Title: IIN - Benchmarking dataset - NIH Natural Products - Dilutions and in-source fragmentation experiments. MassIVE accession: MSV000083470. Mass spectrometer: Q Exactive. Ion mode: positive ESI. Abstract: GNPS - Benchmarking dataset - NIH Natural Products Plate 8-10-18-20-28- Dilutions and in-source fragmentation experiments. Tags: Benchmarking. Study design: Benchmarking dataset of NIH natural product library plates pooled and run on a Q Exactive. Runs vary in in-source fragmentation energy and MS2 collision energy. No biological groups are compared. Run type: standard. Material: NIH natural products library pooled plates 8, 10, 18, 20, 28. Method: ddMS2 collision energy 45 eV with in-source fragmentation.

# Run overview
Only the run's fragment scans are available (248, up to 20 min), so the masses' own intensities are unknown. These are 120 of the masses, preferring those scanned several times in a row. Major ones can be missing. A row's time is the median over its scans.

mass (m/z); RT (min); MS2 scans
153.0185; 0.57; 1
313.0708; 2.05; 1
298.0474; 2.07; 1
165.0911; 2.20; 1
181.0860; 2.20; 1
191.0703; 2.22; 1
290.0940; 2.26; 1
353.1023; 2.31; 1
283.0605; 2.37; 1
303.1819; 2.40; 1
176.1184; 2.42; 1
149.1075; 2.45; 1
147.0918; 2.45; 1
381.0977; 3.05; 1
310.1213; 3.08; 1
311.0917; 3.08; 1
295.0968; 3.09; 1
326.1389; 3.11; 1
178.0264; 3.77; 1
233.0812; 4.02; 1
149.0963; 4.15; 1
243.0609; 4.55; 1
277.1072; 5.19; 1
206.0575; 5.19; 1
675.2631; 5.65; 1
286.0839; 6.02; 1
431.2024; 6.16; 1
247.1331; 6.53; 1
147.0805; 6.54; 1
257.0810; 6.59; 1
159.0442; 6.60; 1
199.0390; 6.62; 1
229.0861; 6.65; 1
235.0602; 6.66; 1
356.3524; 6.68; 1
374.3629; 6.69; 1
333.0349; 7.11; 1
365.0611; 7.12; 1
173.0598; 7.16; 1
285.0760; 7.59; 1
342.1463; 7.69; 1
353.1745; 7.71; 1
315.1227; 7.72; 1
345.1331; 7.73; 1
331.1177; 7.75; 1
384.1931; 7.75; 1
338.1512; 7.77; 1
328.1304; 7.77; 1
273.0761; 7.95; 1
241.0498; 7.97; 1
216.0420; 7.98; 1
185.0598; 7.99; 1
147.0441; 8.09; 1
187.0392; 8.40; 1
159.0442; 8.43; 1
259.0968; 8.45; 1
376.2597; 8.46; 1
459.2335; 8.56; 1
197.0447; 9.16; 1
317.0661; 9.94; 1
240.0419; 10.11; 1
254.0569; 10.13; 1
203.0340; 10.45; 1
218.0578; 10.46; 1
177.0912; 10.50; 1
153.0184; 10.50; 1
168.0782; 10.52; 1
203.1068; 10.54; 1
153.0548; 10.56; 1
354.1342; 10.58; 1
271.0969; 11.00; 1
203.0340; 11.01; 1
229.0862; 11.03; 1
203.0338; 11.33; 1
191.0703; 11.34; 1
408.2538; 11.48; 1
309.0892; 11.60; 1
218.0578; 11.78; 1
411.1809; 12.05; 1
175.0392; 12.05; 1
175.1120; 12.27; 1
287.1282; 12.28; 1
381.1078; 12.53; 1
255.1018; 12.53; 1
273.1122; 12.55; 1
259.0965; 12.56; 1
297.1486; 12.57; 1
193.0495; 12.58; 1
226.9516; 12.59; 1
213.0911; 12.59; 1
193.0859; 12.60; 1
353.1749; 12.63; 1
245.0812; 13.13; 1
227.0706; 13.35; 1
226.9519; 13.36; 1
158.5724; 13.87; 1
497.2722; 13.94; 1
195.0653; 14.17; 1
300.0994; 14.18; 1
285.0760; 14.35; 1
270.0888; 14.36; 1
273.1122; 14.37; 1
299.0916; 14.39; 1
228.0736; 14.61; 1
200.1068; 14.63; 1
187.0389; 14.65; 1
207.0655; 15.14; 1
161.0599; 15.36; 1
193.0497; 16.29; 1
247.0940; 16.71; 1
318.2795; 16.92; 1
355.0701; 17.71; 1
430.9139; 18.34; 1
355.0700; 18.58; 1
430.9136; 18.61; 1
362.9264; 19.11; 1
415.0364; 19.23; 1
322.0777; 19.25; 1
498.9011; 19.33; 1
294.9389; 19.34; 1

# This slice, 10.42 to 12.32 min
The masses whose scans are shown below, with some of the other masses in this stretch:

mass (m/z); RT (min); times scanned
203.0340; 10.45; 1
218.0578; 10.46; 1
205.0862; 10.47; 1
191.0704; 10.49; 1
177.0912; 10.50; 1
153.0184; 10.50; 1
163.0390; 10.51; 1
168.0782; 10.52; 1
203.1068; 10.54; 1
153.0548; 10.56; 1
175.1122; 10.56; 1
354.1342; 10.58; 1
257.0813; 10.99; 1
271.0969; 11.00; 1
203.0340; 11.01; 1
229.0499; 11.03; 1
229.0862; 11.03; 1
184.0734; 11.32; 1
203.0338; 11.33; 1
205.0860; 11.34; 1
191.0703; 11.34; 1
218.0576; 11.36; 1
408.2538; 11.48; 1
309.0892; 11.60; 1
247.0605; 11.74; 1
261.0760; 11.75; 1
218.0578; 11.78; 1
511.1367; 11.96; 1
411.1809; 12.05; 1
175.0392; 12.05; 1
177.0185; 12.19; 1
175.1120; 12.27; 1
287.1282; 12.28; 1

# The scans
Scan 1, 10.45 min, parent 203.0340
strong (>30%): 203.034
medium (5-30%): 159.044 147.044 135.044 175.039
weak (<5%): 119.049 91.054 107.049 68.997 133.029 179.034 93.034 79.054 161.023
The ion is C11H7O4+. Confidence 1.00.
Peak assignments:
  68.997 C3HO2+
  119.049 C8H7O+ (loss of C3O3)
  133.029 C8H5O2+ (loss of C3H2O2)
  147.044 C9H7O2+ (loss of C2O2)
  159.044 C10H7O2+ (loss of CO2)
  161.023 C9H5O3+ (loss of C2H2O)
  175.039 C10H7O3+ (loss of CO)
  203.034 precursor

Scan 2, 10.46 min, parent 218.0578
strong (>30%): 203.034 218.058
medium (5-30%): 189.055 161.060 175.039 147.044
Probably not a sample metabolite as such: calcium adduct ion, CaC6H14N2O4+. Confidence 0.86.

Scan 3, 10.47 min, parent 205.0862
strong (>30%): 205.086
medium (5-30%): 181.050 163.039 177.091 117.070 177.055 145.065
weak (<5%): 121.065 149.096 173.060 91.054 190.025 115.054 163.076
The ion is C12H13O3+. Confidence 0.99.
Peak assignments:
  91.054 C7H7+
  115.054 C9H7+ (loss of C3H6O3)
  117.070 C9H9+ (loss of C3H4O3)
  121.065 C8H9O+ (loss of C4H4O2)
  145.065 C10H9O+ (loss of C2H4O2)
  149.096 C10H13O+ (loss of C2O2)
  163.039 C9H7O3+ (loss of C3H6)
  163.076 C10H11O2+ (loss of C2H2O)
  173.060 C11H9O2+ (loss of CH4O)
  177.055 C10H9O3+ (loss of C2H4)
  177.091 C11H13O2+ (loss of CO)
  205.086 precursor

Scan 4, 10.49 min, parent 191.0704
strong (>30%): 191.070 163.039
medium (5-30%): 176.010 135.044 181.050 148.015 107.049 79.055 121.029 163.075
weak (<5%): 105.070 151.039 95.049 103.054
The ion is C11H11O3+. Confidence 1.00.
Peak assignments:
  79.055 C6H7+
  95.049 C6H7O+ (loss of C5H4O2)
  103.054 C8H7+ (loss of C3H4O3)
  105.070 C8H9+ (loss of C3H2O3)
  107.049 C7H7O+ (loss of C4H4O2)
  121.029 C7H5O2+ (loss of C4H6O)
  135.044 C8H7O2+ (loss of C3H4O)
  151.039 C8H7O3+ (loss of C3H4)
  163.039 C9H7O3+ (loss of C2H4)
  163.075 C10H11O2+ (loss of CO)
  191.070 precursor

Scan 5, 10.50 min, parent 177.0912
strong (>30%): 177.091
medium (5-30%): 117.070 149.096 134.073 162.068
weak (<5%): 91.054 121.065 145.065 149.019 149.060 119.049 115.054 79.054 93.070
The ion is C11H13O2+. Confidence 1.00.
Peak assignments:
  79.054 C6H7+ (loss of C5H6O2)
  91.054 C7H7+ (loss of C4H6O2)
  93.070 C7H9+ (loss of C4H4O2)
  115.054 C9H7+ (loss of C2H6O2)
  117.070 C9H9+ (loss of C2H4O2)
  119.049 C8H7O+ (loss of C3H6O)
  121.065 C8H9O+ (loss of C3H4O)
  134.073 C9H10O+•
  145.065 C10H9O+ (loss of CH4O)
  149.060 C9H9O2+ (loss of C2H4)
  149.096 C10H13O+ (loss of CO)
  162.068 C10H10O2+•
  177.091 precursor

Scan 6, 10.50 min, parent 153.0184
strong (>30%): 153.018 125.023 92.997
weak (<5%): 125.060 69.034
Ion formula probably C7H5O4+. Confidence 0.76.
Peak assignments:
  69.034 C4H5O+ (loss of C3O3)
  125.023 C6H5O3+ (loss of CO)
  153.018 precursor

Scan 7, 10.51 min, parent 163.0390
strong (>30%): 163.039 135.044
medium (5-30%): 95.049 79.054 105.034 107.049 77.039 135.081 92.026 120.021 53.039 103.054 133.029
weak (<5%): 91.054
The ion is C9H7O3+. Confidence 1.00.
Peak assignments:
  77.039 C6H5+ (loss of C3H2O3)
  79.054 C6H7+ (loss of C3O3)
  91.054 C7H7+ (loss of C2O3)
  92.026 C6H4O+•
  105.034 C7H5O+ (loss of C2H2O2)
  107.049 C7H7O+ (loss of C2O2)
  120.021 C7H4O2+•
  133.029 C8H5O2+ (loss of CH2O)
  135.044 C8H7O2+ (loss of CO)
  163.039 precursor

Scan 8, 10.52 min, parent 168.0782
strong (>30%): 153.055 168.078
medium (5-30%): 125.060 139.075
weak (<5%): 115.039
Small ions: 153.055 C8H9O3+, 125.060 C7H9O2+. Ranked ion formulas (unconfirmed): C5H15NO3P+ 0.47. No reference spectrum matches.

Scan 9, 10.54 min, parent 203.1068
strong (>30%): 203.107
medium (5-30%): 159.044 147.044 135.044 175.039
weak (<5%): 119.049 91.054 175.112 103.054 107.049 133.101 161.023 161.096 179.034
The ion is C13H15O2+. Confidence 0.96.
Peak assignments:
  91.054 C7H7+
  103.054 C8H7+
  107.049 C7H7O+ (loss of C6H8O)
  119.049 C8H7O+ (loss of C5H8O)
  133.101 C10H13+ (loss of C3H2O2)
  135.044 C8H7O2+ (loss of C5H8)
  147.044 C9H7O2+ (loss of C4H8)
  159.044 C10H7O2+ (loss of C3H8)
  161.096 C11H13O+ (loss of C2H2O)
  175.112 C12H15O+ (loss of CO)
  203.107 precursor

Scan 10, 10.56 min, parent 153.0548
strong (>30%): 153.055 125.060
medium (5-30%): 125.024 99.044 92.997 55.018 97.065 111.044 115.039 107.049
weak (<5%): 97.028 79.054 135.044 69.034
The ion is C8H9O3+. Confidence 0.99.
Peak assignments:
  55.018 C3H3O+ (loss of C5H6O2)
  69.034 C4H5O+ (loss of C4H4O2)
  79.054 C6H7+ (loss of C2H2O3)
  97.028 C5H5O2+ (loss of C3H4O)
  97.065 C6H9O+ (loss of C2O2)
  99.044 C5H7O2+ (loss of C3H2O)
  107.049 C7H7O+ (loss of CH2O2)
  111.044 C6H7O2+ (loss of C2H2O)
  115.039 C5H7O3+ (loss of C3H2)
  125.024 C6H5O3+ (loss of C2H4)
  125.060 C7H9O2+ (loss of CO)
  135.044 C8H7O2+ (loss of H2O)
  153.055 precursor

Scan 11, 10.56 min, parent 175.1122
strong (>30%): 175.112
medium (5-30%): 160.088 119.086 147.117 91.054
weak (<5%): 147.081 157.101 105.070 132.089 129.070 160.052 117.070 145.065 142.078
The ion is C12H15O+. Confidence 1.00.
Peak assignments:
  91.054 C7H7+ (loss of C5H8O)
  105.070 C8H9+ (loss of C4H6O)
  117.070 C9H9+ (loss of C3H6O)
  119.086 C9H11+ (loss of C3H4O)
  129.070 C10H9+ (loss of C2H6O)
  142.078 C11H10+•
  145.065 C10H9O+ (loss of C2H6)
  147.081 C10H11O+ (loss of C2H4)
  147.117 C11H15+ (loss of CO)
  157.101 C12H13+ (loss of H2O)
  160.088 C11H12O+•
  175.112 precursor

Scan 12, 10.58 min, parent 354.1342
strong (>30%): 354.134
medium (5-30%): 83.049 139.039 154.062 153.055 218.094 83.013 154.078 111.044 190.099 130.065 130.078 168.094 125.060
Ranked ion formulas (unconfirmed): C20H20NO5+ 0.86. Top candidate: [M+H]+ of C20H19NO5. Assuming C20H20NO5+: assigned product ions: 153.055 C8H9O3+, 139.039 C7H7O3+, 130.065 C9H8N+, 125.060 C7H9O2+, 111.044 C6H7O2+, 83.049 C5H7O+, 83.013 C4H3O2+. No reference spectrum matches.

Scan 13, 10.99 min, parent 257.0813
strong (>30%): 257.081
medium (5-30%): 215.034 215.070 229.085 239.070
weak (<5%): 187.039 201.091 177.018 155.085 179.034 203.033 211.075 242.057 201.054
The ion is C15H13O4+. Confidence 0.99.
Peak assignments:
  155.085 C12H11+
  177.018 C9H5O4+ (loss of C6H8)
  179.034 C9H7O4+ (loss of C6H6)
  187.039 C11H7O3+ (loss of C4H6O)
  201.054 C12H9O3+ (loss of C3H4O)
  201.091 C13H13O2+ (loss of C2O2)
  211.075 C14H11O2+ (loss of CH2O2)
  215.034 C12H7O4+ (loss of C3H6)
  215.070 C13H11O3+ (loss of C2H2O)
  239.070 C15H11O3+ (loss of H2O)
  242.057 C14H10O4+•
  257.081 precursor

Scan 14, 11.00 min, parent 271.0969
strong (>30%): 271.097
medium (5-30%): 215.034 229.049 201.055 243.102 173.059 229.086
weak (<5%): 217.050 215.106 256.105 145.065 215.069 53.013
The ion is C16H15O4+. Confidence 1.00.
Peak assignments:
  145.065 C10H9O+
  173.059 C11H9O2+ (loss of C5H6O2)
  201.055 C12H9O3+ (loss of C4H6O)
  215.034 C12H7O4+ (loss of C4H8)
  215.106 C14H15O2+ (loss of C2O2)
  217.050 C12H9O4+ (loss of C4H6)
  229.049 C13H9O4+ (loss of C3H6)
  229.086 C14H13O3+ (loss of C2H2O)
  243.102 C15H15O3+ (loss of CO)
  271.097 precursor

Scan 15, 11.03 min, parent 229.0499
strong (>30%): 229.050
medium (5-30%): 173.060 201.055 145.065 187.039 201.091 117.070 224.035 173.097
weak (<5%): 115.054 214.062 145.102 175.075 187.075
The ion is C13H9O4+. Confidence 0.99.
Peak assignments:
  115.054 C9H7+
  145.065 C10H9O+ (loss of C3O3)
  173.060 C11H9O2+ (loss of C2O2)
  187.039 C11H7O3+ (loss of C2H2O)
  201.055 C12H9O3+ (loss of CO)
  229.050 precursor

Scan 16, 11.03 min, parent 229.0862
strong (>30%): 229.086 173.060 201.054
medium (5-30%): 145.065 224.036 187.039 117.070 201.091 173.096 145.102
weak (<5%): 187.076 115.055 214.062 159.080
The ion is C14H13O3+. Confidence 1.00.
Peak assignments:
  115.055 C9H7+
  117.070 C9H9+
  145.065 C10H9O+ (loss of C4H4O2)
  145.102 C11H13+ (loss of C3O3)
  159.080 C11H11O+ (loss of C3H2O2)
  173.060 C11H9O2+ (loss of C3H4O)
  173.096 C12H13O+ (loss of C2O2)
  187.039 C11H7O3+ (loss of C3H6)
  187.076 C12H11O2+ (loss of C2H2O)
  201.054 C12H9O3+ (loss of C2H4)
  201.091 C13H13O2+ (loss of CO)
  229.086 precursor

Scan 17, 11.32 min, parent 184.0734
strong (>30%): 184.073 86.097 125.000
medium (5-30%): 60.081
The ion is C5H15NO4P+. Confidence 1.00.
Peak assignments:
  60.081 C3H10N+
  86.097 C5H12N+ (loss of H3PO4)
  125.000 C2H6O4P+ (loss of C3H9N)
  184.073 precursor

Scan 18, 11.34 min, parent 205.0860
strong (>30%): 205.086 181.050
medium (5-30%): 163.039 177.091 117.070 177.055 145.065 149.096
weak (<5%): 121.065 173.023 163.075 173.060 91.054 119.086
The ion is C12H13O3+. Confidence 0.99.
Peak assignments:
  91.054 C7H7+
  117.070 C9H9+ (loss of C3H4O3)
  119.086 C9H11+ (loss of C3H2O3)
  121.065 C8H9O+ (loss of C4H4O2)
  145.065 C10H9O+ (loss of C2H4O2)
  149.096 C10H13O+ (loss of C2O2)
  163.039 C9H7O3+ (loss of C3H6)
  163.075 C10H11O2+ (loss of C2H2O)
  173.060 C11H9O2+ (loss of CH4O)
  177.055 C10H9O3+ (loss of C2H4)
  177.091 C11H13O2+ (loss of CO)
  205.086 precursor

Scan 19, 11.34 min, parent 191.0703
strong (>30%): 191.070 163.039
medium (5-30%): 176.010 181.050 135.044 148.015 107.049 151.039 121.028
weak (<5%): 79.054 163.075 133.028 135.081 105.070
The ion is C11H11O3+. Confidence 1.00.
Peak assignments:
  79.054 C6H7+
  105.070 C8H9+ (loss of C3H2O3)
  107.049 C7H7O+ (loss of C4H4O2)
  121.028 C7H5O2+ (loss of C4H6O)
  133.028 C8H5O2+ (loss of C3H6O)
  135.044 C8H7O2+ (loss of C3H4O)
  135.081 C9H11O+ (loss of C2O2)
  151.039 C8H7O3+ (loss of C3H4)
  163.039 C9H7O3+ (loss of C2H4)
  163.075 C10H11O2+ (loss of CO)
  191.070 precursor

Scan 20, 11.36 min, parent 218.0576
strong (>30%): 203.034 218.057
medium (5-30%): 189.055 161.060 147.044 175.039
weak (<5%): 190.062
Probably not a sample metabolite as such: calcium adduct ion, CaC6H14N2O4+. Confidence 0.86.

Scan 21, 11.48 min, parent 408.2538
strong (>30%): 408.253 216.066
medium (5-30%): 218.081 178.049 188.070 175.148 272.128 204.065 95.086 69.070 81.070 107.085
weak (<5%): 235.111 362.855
Ion formula probably C26H34NO3+. Confidence 0.84.
Candidates for C26H33NO3 [M+H]+, with the chance of each:
  CC1=CCCC2C1(C)CCC(C)C2(C)Cc1cc(O)c(-c2ccc[nH]c2=O)cc1O (13%)
  CC1=CCCC2C1(C)CCC(C)C2(C)Cc1cc(O)cc(-c2ccc[nH]c2=O)c1O (8%)
  C=C1CCCC2C1(C)CCC(C)C2(C)Cc1cc(O)c(-c2ccc[nH]c2=O)cc1O (6%)
  C=C1CCCC2C1(C)CCC(C)C2(C)Cc1cc(O)cc(-c2ccc[nH]c2=O)c1O (4%)
  other (69%)
Peak assignments:
  69.070 C5H9+
  81.070 C6H9+
  95.086 C7H11+
  107.085 C8H11+
  175.148 C13H19+
  178.049 C9H8NO3+
  188.070 C11H10NO2+
  204.065 C11H10NO3+
  216.066 C12H10NO3+
  218.081 C12H12NO3+
  235.111 C17H15O+
  272.128 C16H18NO3+
  408.253 precursor

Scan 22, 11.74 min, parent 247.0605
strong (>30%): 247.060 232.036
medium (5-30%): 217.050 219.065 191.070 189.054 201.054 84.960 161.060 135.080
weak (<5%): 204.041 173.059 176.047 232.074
C13H11O5+; most likely C13H10O5 as [M+H]+. No structure assigned. Confidence 0.91.
Peak assignments:
  161.060 C10H9O2+ (loss of C3H2O3)
  173.059 C11H9O2+ (loss of C2H2O3)
  176.047 C10H8O3+•
  189.054 C11H9O3+ (loss of C2H2O2)
  191.070 C11H11O3+ (loss of C2O2)
  201.054 C12H9O3+ (loss of CH2O2)
  204.041 C11H8O4+•
  217.050 C12H9O4+ (loss of CH2O)
  219.065 C12H11O4+ (loss of CO)
  232.036 C12H8O5+•
  247.060 precursor

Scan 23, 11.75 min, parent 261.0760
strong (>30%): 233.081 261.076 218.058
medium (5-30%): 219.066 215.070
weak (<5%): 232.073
The ion is C14H13O5+. Confidence 0.99.
Peak assignments:
  215.070 C13H11O3+ (loss of CH2O2)
  218.058 C12H10O4+•
  219.066 C12H11O4+ (loss of C2H2O)
  233.081 C13H13O4+ (loss of CO)
  261.076 precursor

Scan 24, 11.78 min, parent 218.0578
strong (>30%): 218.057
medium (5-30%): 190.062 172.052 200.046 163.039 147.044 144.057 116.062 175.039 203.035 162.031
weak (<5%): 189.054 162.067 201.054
Probably not a sample metabolite as such: calcium adduct ion, CaC6H14N2O4+. Confidence 0.66.

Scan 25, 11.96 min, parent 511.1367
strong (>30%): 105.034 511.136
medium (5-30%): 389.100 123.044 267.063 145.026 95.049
C28H24NaO8+; most likely C28H24O8 as [M+Na]+. No structure assigned. Confidence 0.98. Likely class: Benzene and substituted derivatives.
Candidates for C28H24O8 [M+Na]+, with the chance of each:
  O=C(OCC1=CC(OC(=O)c2ccccc2)C(O)C(OC(=O)c2ccccc2)C1O)c1ccccc1 (23%)
  O=C(OCC1=CC(O)C(O)C(OC(=O)c2ccccc2)C1OC(=O)c1ccccc1)c1ccccc1 (12%)
  O=C(OCC1=CC(OC(=O)c2ccccc2)C(OC(=O)c2ccccc2)C(O)C1O)c1ccccc1 (9%)
  O=C(OCC(OC(=O)c1ccccc1)C1C(=O)CC(O)C1OC(=O)c1ccccc1)c1ccccc1 (3%)
  other (53%)
Peak assignments:
  95.049 C6H7O+
  105.034 C7H5O+
  123.044 C7H7O2+
  145.026 C7H6NaO2+
  267.063 C14H12NaO4+
  389.100 C21H18NaO6+
  511.136 precursor

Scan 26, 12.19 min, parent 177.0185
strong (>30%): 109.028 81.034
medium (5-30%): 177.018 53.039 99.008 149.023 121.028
The ion is C9H5O4+. Confidence 0.99.
Peak assignments:
  121.028 C7H5O2+ (loss of C2O2)
  149.023 C8H5O3+ (loss of CO)
  177.018 precursor

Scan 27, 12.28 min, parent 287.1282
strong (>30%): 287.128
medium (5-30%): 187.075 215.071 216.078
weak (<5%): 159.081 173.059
The ion is C17H19O4+. Confidence 1.00. Likely class: Coumarins and derivatives.
Peak assignments:
  159.081 C11H11O+
  173.059 C11H9O2+
  187.075 C12H11O2+
  215.071 C13H11O3+ (loss of C4H8O)
  216.078 C13H12O3+•
  287.128 precursor

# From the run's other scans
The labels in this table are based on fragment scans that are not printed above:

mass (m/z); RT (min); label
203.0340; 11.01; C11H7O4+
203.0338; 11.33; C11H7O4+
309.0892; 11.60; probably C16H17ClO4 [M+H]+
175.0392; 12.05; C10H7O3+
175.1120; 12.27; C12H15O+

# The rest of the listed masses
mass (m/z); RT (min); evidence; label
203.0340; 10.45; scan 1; C11H7O4+
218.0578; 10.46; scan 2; probably a calcium adduct ion
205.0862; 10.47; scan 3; C12H13O3+
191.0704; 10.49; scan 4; C11H11O3+
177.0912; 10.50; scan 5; C11H13O2+
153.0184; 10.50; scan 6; tentatively C7H5O4+
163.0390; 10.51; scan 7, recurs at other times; C9H7O3+ (perhaps background, or a peak's tail)
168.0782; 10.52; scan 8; unassigned
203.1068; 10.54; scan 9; C13H15O2+
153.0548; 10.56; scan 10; C8H9O3+
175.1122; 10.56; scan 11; C12H15O+
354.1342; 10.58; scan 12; unassigned
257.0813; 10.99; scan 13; C15H13O4+
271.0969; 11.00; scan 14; C16H15O4+
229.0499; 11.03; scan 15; C13H9O4+
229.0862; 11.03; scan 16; C14H13O3+
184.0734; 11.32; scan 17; C5H15NO4P+
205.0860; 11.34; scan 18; C12H13O3+
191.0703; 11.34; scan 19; C11H11O3+
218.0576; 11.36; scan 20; probably a calcium adduct ion
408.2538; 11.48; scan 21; tentatively C26H34NO3+
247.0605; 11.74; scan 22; probably C13H10O5 [M+H]+
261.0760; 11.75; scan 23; C14H13O5+
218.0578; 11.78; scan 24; probably a calcium adduct ion
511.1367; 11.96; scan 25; probably C28H24O8 [M+Na]+
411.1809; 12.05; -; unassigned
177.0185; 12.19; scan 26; C9H5O4+
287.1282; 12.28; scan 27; C17H19O4+